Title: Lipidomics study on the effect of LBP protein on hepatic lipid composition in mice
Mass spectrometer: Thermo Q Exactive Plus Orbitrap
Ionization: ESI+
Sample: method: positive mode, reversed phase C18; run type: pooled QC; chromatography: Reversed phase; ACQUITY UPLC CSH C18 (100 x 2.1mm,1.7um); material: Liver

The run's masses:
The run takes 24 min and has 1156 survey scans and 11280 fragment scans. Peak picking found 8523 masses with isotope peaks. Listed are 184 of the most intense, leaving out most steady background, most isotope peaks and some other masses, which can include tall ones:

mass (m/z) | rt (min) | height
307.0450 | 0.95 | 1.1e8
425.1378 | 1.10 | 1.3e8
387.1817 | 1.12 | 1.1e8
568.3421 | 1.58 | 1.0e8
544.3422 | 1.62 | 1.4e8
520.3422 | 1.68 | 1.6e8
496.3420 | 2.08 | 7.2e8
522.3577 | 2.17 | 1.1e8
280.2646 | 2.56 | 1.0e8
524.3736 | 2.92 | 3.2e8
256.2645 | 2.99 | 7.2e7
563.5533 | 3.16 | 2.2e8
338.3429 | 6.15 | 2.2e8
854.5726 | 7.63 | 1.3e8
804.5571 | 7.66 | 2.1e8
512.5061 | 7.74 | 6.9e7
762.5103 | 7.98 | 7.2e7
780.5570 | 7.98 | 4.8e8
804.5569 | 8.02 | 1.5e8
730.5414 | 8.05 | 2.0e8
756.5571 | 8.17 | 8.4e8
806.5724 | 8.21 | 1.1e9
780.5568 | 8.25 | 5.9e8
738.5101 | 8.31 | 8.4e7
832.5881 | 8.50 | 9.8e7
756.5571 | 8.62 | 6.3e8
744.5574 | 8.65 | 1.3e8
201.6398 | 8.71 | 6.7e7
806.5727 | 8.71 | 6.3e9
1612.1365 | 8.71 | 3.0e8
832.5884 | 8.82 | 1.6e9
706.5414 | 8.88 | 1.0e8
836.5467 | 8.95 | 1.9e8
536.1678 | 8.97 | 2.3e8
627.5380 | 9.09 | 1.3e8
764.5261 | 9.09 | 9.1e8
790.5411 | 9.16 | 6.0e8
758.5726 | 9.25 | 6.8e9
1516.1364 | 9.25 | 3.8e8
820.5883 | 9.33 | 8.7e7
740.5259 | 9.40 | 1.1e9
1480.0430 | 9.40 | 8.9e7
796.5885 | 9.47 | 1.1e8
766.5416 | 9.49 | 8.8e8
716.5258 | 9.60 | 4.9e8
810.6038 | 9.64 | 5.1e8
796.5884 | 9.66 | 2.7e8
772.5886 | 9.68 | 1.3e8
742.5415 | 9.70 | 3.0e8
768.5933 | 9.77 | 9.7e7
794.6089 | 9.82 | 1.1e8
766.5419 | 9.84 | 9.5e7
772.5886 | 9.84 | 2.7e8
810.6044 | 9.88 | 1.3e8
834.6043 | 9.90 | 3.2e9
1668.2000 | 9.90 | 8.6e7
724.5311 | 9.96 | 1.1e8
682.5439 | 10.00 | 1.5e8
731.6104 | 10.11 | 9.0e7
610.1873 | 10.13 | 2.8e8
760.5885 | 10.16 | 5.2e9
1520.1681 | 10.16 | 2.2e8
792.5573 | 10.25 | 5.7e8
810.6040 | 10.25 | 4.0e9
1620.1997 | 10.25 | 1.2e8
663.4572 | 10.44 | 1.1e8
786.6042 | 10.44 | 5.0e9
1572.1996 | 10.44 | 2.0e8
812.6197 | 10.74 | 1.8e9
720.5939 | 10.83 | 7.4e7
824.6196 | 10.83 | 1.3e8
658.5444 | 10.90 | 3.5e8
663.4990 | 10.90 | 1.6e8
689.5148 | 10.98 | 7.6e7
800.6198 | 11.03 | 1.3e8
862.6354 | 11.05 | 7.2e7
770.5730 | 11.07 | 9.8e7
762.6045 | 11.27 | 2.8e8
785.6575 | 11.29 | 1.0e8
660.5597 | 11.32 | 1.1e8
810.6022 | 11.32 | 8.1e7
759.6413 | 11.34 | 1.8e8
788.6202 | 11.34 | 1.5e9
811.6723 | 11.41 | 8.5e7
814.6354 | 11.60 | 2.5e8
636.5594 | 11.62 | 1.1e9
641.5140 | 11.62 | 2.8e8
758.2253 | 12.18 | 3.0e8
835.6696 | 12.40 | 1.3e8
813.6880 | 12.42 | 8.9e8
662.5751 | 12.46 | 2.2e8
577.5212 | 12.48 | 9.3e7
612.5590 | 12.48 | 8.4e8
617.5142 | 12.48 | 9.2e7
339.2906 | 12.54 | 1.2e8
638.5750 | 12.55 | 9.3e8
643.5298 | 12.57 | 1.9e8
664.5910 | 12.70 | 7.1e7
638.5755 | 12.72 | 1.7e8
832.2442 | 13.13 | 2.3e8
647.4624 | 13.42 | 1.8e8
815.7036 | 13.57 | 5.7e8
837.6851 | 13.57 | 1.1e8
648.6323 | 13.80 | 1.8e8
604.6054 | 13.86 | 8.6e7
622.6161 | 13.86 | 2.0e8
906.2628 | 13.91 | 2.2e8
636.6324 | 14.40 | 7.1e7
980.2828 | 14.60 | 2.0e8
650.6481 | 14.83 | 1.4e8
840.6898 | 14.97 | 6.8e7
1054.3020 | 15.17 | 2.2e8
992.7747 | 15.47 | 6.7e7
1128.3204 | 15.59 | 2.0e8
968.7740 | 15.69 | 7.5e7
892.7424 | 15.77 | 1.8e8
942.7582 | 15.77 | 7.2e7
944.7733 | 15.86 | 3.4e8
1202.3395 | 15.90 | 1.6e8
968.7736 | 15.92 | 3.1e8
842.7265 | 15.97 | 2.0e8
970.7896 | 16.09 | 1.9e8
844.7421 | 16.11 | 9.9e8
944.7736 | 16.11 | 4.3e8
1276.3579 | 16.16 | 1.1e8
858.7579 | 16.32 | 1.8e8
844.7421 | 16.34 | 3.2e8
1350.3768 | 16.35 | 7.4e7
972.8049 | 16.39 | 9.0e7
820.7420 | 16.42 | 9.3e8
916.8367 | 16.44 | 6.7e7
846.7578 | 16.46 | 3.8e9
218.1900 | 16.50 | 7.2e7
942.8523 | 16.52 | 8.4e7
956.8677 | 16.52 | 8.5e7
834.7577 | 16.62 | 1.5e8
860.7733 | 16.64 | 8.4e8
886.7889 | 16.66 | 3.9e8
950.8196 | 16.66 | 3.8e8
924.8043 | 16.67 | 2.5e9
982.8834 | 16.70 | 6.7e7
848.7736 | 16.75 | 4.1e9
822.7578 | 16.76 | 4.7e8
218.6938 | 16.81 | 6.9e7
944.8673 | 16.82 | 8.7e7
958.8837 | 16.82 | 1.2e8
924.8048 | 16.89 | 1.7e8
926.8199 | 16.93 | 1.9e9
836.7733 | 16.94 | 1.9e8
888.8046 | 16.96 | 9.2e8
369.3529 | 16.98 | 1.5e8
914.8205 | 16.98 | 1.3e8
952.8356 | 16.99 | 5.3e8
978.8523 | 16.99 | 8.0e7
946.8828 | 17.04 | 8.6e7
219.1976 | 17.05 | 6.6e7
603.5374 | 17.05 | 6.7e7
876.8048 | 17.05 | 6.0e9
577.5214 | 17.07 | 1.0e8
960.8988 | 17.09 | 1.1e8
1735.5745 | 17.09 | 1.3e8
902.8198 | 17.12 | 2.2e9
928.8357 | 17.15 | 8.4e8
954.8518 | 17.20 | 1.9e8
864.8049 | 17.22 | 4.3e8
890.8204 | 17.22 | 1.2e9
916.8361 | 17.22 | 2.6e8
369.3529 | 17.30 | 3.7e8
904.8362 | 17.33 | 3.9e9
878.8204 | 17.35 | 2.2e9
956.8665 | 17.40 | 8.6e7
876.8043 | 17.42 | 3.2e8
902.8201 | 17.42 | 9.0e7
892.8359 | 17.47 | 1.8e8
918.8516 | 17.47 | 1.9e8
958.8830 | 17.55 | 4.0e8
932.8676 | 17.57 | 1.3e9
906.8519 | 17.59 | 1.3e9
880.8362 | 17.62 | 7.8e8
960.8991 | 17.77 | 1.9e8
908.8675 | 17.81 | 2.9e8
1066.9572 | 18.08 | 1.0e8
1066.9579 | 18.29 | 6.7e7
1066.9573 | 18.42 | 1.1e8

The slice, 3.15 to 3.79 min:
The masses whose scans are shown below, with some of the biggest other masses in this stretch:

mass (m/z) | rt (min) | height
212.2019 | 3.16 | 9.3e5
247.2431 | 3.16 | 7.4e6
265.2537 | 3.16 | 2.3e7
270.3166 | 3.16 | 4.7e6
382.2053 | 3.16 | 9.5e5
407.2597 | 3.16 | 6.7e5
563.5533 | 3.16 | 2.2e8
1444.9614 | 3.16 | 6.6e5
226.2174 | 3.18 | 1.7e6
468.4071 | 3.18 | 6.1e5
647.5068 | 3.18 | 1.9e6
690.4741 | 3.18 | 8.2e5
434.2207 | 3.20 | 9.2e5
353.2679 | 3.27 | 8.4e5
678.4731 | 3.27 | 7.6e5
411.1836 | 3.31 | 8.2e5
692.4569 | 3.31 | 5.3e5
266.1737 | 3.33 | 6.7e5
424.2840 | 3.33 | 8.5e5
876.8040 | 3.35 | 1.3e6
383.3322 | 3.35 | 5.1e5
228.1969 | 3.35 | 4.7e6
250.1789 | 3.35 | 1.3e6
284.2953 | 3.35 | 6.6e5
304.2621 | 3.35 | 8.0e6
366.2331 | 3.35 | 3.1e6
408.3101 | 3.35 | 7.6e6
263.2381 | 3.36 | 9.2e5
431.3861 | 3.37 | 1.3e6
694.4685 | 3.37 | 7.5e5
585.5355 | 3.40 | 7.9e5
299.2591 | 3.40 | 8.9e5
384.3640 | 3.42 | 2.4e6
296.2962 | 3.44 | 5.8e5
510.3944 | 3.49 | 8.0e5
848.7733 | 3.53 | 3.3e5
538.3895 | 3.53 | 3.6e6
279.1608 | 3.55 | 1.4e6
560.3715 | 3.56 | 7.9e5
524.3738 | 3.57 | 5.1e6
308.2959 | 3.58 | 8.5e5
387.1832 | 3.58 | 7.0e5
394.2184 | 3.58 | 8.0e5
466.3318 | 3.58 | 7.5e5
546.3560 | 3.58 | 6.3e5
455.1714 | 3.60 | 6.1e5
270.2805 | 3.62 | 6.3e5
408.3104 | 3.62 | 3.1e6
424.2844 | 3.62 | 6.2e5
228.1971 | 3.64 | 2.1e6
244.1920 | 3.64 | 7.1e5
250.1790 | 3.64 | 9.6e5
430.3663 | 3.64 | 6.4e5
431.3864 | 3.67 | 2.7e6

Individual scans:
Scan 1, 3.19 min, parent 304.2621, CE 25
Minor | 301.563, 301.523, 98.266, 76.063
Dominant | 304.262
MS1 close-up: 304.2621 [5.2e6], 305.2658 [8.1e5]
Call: Composition C18H35NNaO+; not identified further. This ion alone may not settle the call.

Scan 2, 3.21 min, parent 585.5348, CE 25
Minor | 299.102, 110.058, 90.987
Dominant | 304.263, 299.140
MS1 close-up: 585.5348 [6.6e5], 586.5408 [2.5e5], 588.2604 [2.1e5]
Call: Composition C36H70N2NaO2+; not identified further. This ion alone may not settle the call.

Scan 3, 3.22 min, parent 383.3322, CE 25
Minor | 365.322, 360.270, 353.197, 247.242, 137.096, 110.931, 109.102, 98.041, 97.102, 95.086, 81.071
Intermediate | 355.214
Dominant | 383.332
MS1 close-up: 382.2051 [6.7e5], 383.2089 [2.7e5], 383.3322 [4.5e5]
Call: Composition C27H43O+; not identified further. A better scan would help confirm this.

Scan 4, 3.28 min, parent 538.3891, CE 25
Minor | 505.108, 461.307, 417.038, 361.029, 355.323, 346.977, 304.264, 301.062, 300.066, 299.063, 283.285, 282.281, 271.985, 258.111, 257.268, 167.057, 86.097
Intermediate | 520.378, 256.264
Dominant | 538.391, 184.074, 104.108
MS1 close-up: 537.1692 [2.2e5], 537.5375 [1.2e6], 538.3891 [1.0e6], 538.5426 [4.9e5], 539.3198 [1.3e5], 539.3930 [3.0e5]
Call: LPC 19:0, C27H56NO7P, [M+H]+; lysophosphatidylcholine by its class-specific fragments.

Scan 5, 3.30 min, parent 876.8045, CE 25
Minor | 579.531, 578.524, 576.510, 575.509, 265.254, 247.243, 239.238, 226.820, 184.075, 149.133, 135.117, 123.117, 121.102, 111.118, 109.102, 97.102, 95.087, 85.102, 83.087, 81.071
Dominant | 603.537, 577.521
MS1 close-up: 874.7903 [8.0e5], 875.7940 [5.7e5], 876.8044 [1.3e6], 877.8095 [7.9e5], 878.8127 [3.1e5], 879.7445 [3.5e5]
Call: triacylglycerol; TG 52:2; C55H102O6; [M+NH4]+. Sum composition; the individual chains are not resolved.

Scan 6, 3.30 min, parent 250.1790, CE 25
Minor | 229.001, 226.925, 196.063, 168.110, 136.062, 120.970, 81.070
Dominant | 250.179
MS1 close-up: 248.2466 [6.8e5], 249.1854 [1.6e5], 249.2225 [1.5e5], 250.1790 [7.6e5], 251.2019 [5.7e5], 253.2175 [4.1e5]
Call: Composition C13H25NNaO2+; not identified further. This ion alone may not settle the call.

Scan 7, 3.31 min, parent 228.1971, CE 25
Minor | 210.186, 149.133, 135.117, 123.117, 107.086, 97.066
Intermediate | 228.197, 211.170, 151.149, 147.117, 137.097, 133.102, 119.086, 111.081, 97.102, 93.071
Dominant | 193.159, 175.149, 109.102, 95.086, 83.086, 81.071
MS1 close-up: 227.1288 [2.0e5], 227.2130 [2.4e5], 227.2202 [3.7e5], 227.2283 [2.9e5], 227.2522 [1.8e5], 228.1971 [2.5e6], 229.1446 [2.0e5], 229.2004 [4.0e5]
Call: Composition C13H26NO2+; not identified further.

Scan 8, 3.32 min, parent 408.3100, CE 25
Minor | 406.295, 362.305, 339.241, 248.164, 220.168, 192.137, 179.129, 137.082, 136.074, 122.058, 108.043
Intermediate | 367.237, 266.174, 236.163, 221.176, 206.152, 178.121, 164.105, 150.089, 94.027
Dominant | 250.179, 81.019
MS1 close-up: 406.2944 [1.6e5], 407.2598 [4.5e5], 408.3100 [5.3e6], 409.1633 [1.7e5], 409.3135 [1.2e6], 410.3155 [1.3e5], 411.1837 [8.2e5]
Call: Candidate ion formulas, none certain: C19H42N3O6+, score 0.39. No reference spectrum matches.

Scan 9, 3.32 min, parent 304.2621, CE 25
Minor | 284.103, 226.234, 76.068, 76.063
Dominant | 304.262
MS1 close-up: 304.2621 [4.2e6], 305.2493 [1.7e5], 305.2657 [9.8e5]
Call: Composition C18H35NNaO+; not identified further. This ion alone may not settle the call.

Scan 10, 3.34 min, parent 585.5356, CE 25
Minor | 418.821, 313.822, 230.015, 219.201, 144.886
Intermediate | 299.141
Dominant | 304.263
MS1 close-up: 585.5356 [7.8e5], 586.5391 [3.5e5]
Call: Composition C36H70N2NaO2+; not identified further. This ion alone may not settle the call.

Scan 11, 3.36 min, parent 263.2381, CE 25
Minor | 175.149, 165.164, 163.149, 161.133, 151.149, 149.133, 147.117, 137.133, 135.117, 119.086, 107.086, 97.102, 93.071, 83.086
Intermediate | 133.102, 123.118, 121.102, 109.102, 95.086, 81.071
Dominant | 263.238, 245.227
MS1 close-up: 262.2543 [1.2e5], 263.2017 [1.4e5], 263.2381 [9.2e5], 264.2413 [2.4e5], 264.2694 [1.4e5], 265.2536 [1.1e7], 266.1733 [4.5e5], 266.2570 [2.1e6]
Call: Composition C18H31O+; not identified further. Likely class: Fatty Acyls.

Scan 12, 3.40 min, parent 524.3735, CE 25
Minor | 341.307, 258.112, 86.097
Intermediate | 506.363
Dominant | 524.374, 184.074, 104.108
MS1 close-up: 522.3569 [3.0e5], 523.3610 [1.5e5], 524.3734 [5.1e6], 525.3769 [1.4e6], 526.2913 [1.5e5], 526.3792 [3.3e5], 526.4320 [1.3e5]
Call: [M+H]+ of LPC 18:0, C26H54NO7P (rule-based lipid annotation). The spectrum gives chain length, not branching or attachment site.

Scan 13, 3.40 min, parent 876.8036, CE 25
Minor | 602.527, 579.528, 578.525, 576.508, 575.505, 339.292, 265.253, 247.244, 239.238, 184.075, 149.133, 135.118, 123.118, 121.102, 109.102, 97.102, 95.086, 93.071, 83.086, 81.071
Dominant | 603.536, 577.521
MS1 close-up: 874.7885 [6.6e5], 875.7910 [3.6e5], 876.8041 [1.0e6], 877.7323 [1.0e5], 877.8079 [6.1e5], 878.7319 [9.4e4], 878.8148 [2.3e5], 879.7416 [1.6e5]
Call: Level 3: TG 52:2 | C55H102O6 | [M+NH4]+.

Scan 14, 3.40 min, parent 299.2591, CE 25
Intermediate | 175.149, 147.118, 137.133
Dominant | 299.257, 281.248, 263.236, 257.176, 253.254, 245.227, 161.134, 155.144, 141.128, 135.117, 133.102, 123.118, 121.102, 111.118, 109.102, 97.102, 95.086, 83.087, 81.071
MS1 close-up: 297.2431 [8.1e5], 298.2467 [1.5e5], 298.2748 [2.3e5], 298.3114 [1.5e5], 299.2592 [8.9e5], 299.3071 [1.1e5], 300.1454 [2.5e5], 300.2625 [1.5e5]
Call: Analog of FA 18:2; mass difference +18.0106, +H2O. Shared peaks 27, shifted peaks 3. That gives C18H35O3+. Treat the relationship as a lead only.

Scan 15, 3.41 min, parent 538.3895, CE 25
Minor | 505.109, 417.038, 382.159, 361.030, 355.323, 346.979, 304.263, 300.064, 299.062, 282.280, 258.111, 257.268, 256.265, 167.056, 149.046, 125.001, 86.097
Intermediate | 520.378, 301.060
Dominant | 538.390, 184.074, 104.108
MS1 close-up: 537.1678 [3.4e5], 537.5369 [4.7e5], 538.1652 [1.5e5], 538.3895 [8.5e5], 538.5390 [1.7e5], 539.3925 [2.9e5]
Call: Level 3: LPC 19:0 | C27H56NO7P | [M+H]+. The spectrum gives chain length, not branching or attachment site.

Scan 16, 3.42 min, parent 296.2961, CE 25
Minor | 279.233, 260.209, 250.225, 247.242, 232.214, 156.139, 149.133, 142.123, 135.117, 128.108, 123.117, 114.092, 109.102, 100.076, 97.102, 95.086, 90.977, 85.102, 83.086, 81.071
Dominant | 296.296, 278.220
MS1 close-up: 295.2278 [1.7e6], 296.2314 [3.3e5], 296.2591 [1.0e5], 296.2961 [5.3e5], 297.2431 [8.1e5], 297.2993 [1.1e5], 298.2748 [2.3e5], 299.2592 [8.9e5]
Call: Ion formula probably C19H38NO+.

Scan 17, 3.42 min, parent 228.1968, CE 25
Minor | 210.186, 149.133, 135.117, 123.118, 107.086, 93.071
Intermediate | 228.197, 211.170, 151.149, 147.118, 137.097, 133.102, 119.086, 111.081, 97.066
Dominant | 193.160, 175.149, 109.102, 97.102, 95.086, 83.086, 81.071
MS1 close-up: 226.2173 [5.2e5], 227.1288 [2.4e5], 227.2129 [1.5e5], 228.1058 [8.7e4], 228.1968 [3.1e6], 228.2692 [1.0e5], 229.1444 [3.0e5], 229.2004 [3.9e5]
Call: Composition C13H26NO2+; not identified further.

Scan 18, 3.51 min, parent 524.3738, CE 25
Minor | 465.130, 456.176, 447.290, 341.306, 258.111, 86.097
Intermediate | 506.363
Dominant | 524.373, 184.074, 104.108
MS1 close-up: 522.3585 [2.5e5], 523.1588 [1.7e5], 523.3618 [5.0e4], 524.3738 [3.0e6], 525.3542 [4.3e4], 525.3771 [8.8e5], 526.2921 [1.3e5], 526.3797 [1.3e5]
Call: Level 3: LPC 18:0 | C26H54NO7P | [M+H]+.

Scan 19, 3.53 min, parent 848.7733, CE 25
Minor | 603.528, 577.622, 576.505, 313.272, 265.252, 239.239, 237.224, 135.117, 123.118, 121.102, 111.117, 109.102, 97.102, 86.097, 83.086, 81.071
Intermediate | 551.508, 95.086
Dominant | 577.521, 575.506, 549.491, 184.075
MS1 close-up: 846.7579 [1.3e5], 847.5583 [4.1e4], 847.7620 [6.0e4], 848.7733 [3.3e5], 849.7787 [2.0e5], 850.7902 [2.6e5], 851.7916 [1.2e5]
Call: triacylglycerol; TG 50:2; C53H98O6; [M+NH4]+. Only the total of carbons and double bonds is known.

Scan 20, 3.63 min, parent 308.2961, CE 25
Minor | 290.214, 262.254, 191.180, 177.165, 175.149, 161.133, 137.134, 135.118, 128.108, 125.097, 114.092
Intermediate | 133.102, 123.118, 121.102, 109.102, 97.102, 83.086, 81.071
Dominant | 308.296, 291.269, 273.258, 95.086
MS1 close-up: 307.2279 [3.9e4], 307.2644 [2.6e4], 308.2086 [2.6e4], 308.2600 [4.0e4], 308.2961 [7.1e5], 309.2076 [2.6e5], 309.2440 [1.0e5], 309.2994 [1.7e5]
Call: Composition C20H38NO+; not identified further.

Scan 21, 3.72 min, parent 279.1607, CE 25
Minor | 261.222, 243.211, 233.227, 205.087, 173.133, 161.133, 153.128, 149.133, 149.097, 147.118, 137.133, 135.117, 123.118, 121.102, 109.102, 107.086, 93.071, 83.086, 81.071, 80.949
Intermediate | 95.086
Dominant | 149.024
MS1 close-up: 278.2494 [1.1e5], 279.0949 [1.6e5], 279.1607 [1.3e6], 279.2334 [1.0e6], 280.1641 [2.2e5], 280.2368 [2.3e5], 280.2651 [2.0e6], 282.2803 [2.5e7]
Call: Ion C16H23O4+, likely [M+H]+ of C16H22O4; structure open. Likely class: Benzene and substituted derivatives. The spectrum may be mixed.

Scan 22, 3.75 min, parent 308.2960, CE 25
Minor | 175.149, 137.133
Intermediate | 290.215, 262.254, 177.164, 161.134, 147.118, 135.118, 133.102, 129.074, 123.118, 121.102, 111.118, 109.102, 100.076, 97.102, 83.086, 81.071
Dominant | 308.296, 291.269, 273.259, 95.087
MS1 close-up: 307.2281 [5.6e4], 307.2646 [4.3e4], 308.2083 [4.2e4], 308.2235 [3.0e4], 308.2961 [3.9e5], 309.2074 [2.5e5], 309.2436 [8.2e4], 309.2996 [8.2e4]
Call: Neutral losses: H2O + NH3 to 273.259. Composition C20H38NO+; not identified further.

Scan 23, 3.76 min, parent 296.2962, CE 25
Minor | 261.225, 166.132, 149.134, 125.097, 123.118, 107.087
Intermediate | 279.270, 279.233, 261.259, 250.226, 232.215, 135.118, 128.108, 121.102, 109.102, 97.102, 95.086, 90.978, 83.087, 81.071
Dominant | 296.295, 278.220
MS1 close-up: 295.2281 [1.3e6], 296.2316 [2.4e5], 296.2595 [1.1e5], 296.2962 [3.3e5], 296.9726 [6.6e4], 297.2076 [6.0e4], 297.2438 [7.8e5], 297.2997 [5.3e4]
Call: Low-mass fragments fit 109.102 C8H13+, 97.102 C7H13+, 95.086 C7H11+, 83.087 C6H11+, 81.071 C6H9+. No formula scored well. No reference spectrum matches. The spectrum may be mixed.

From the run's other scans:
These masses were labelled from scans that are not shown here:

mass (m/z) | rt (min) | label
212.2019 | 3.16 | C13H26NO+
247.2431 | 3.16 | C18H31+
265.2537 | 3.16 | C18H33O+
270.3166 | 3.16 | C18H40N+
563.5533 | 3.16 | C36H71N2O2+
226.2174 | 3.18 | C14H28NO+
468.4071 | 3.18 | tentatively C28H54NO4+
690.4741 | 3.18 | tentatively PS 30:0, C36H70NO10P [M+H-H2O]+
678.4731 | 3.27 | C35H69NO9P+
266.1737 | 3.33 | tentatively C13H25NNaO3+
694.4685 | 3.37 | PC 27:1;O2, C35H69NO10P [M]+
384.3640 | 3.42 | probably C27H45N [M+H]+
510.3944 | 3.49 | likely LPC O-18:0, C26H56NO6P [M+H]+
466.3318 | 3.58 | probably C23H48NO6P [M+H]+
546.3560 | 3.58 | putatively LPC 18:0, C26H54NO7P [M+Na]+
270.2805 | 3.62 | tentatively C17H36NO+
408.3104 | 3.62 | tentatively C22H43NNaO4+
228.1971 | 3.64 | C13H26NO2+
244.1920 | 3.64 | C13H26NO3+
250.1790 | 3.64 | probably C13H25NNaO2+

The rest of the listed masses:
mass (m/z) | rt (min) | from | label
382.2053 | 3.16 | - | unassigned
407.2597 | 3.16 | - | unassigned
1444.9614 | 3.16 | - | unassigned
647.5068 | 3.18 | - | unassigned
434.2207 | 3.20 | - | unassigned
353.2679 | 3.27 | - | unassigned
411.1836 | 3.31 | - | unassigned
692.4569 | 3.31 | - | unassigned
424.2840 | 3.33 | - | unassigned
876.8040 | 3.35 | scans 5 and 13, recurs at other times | TG 52:2, C55H102O6 [M+NH4]+ (perhaps background, or a peak's tail)
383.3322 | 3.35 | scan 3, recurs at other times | probably C27H43O+ (perhaps background, or a peak's tail)
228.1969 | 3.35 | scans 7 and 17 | C13H26NO2+
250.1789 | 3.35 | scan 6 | probably C13H25NNaO2+
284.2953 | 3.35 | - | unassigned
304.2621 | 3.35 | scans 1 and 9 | probably C18H35NNaO+
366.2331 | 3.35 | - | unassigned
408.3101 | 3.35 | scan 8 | unassigned
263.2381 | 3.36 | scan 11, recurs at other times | C18H31O+ (perhaps background, or a peak's tail)
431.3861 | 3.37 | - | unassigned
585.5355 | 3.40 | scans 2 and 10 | probably C36H70N2NaO2+
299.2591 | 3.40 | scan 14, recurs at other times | C18H35O3+ (perhaps background, or a peak's tail)
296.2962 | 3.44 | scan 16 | tentatively C19H38NO+
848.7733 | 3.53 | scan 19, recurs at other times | TG 50:2, C53H98O6 [M+NH4]+ (perhaps background, or a peak's tail)
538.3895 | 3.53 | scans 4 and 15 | LPC 19:0, C27H56NO7P [M+H]+
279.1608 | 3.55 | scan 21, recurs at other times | probably C16H22O4 [M+H]+ (the spectrum may be mixed) (perhaps background, or a peak's tail)
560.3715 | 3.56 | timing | probably [M+Na]+ of the molecule that gives 538.3895 (LPC 19:0)
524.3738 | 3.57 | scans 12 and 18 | LPC 18:0, C26H54NO7P [M+H]+
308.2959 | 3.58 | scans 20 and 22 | C20H38NO+
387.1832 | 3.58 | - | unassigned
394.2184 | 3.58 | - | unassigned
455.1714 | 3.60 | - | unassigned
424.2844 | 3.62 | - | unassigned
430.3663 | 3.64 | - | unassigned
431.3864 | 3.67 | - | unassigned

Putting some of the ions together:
- At 3.53 min, 2 masses probably come from one molecule, LPC 19:0 (C27H56NO7P): 538.3895 [M+H]+ and 560.3715 [M+Na]+.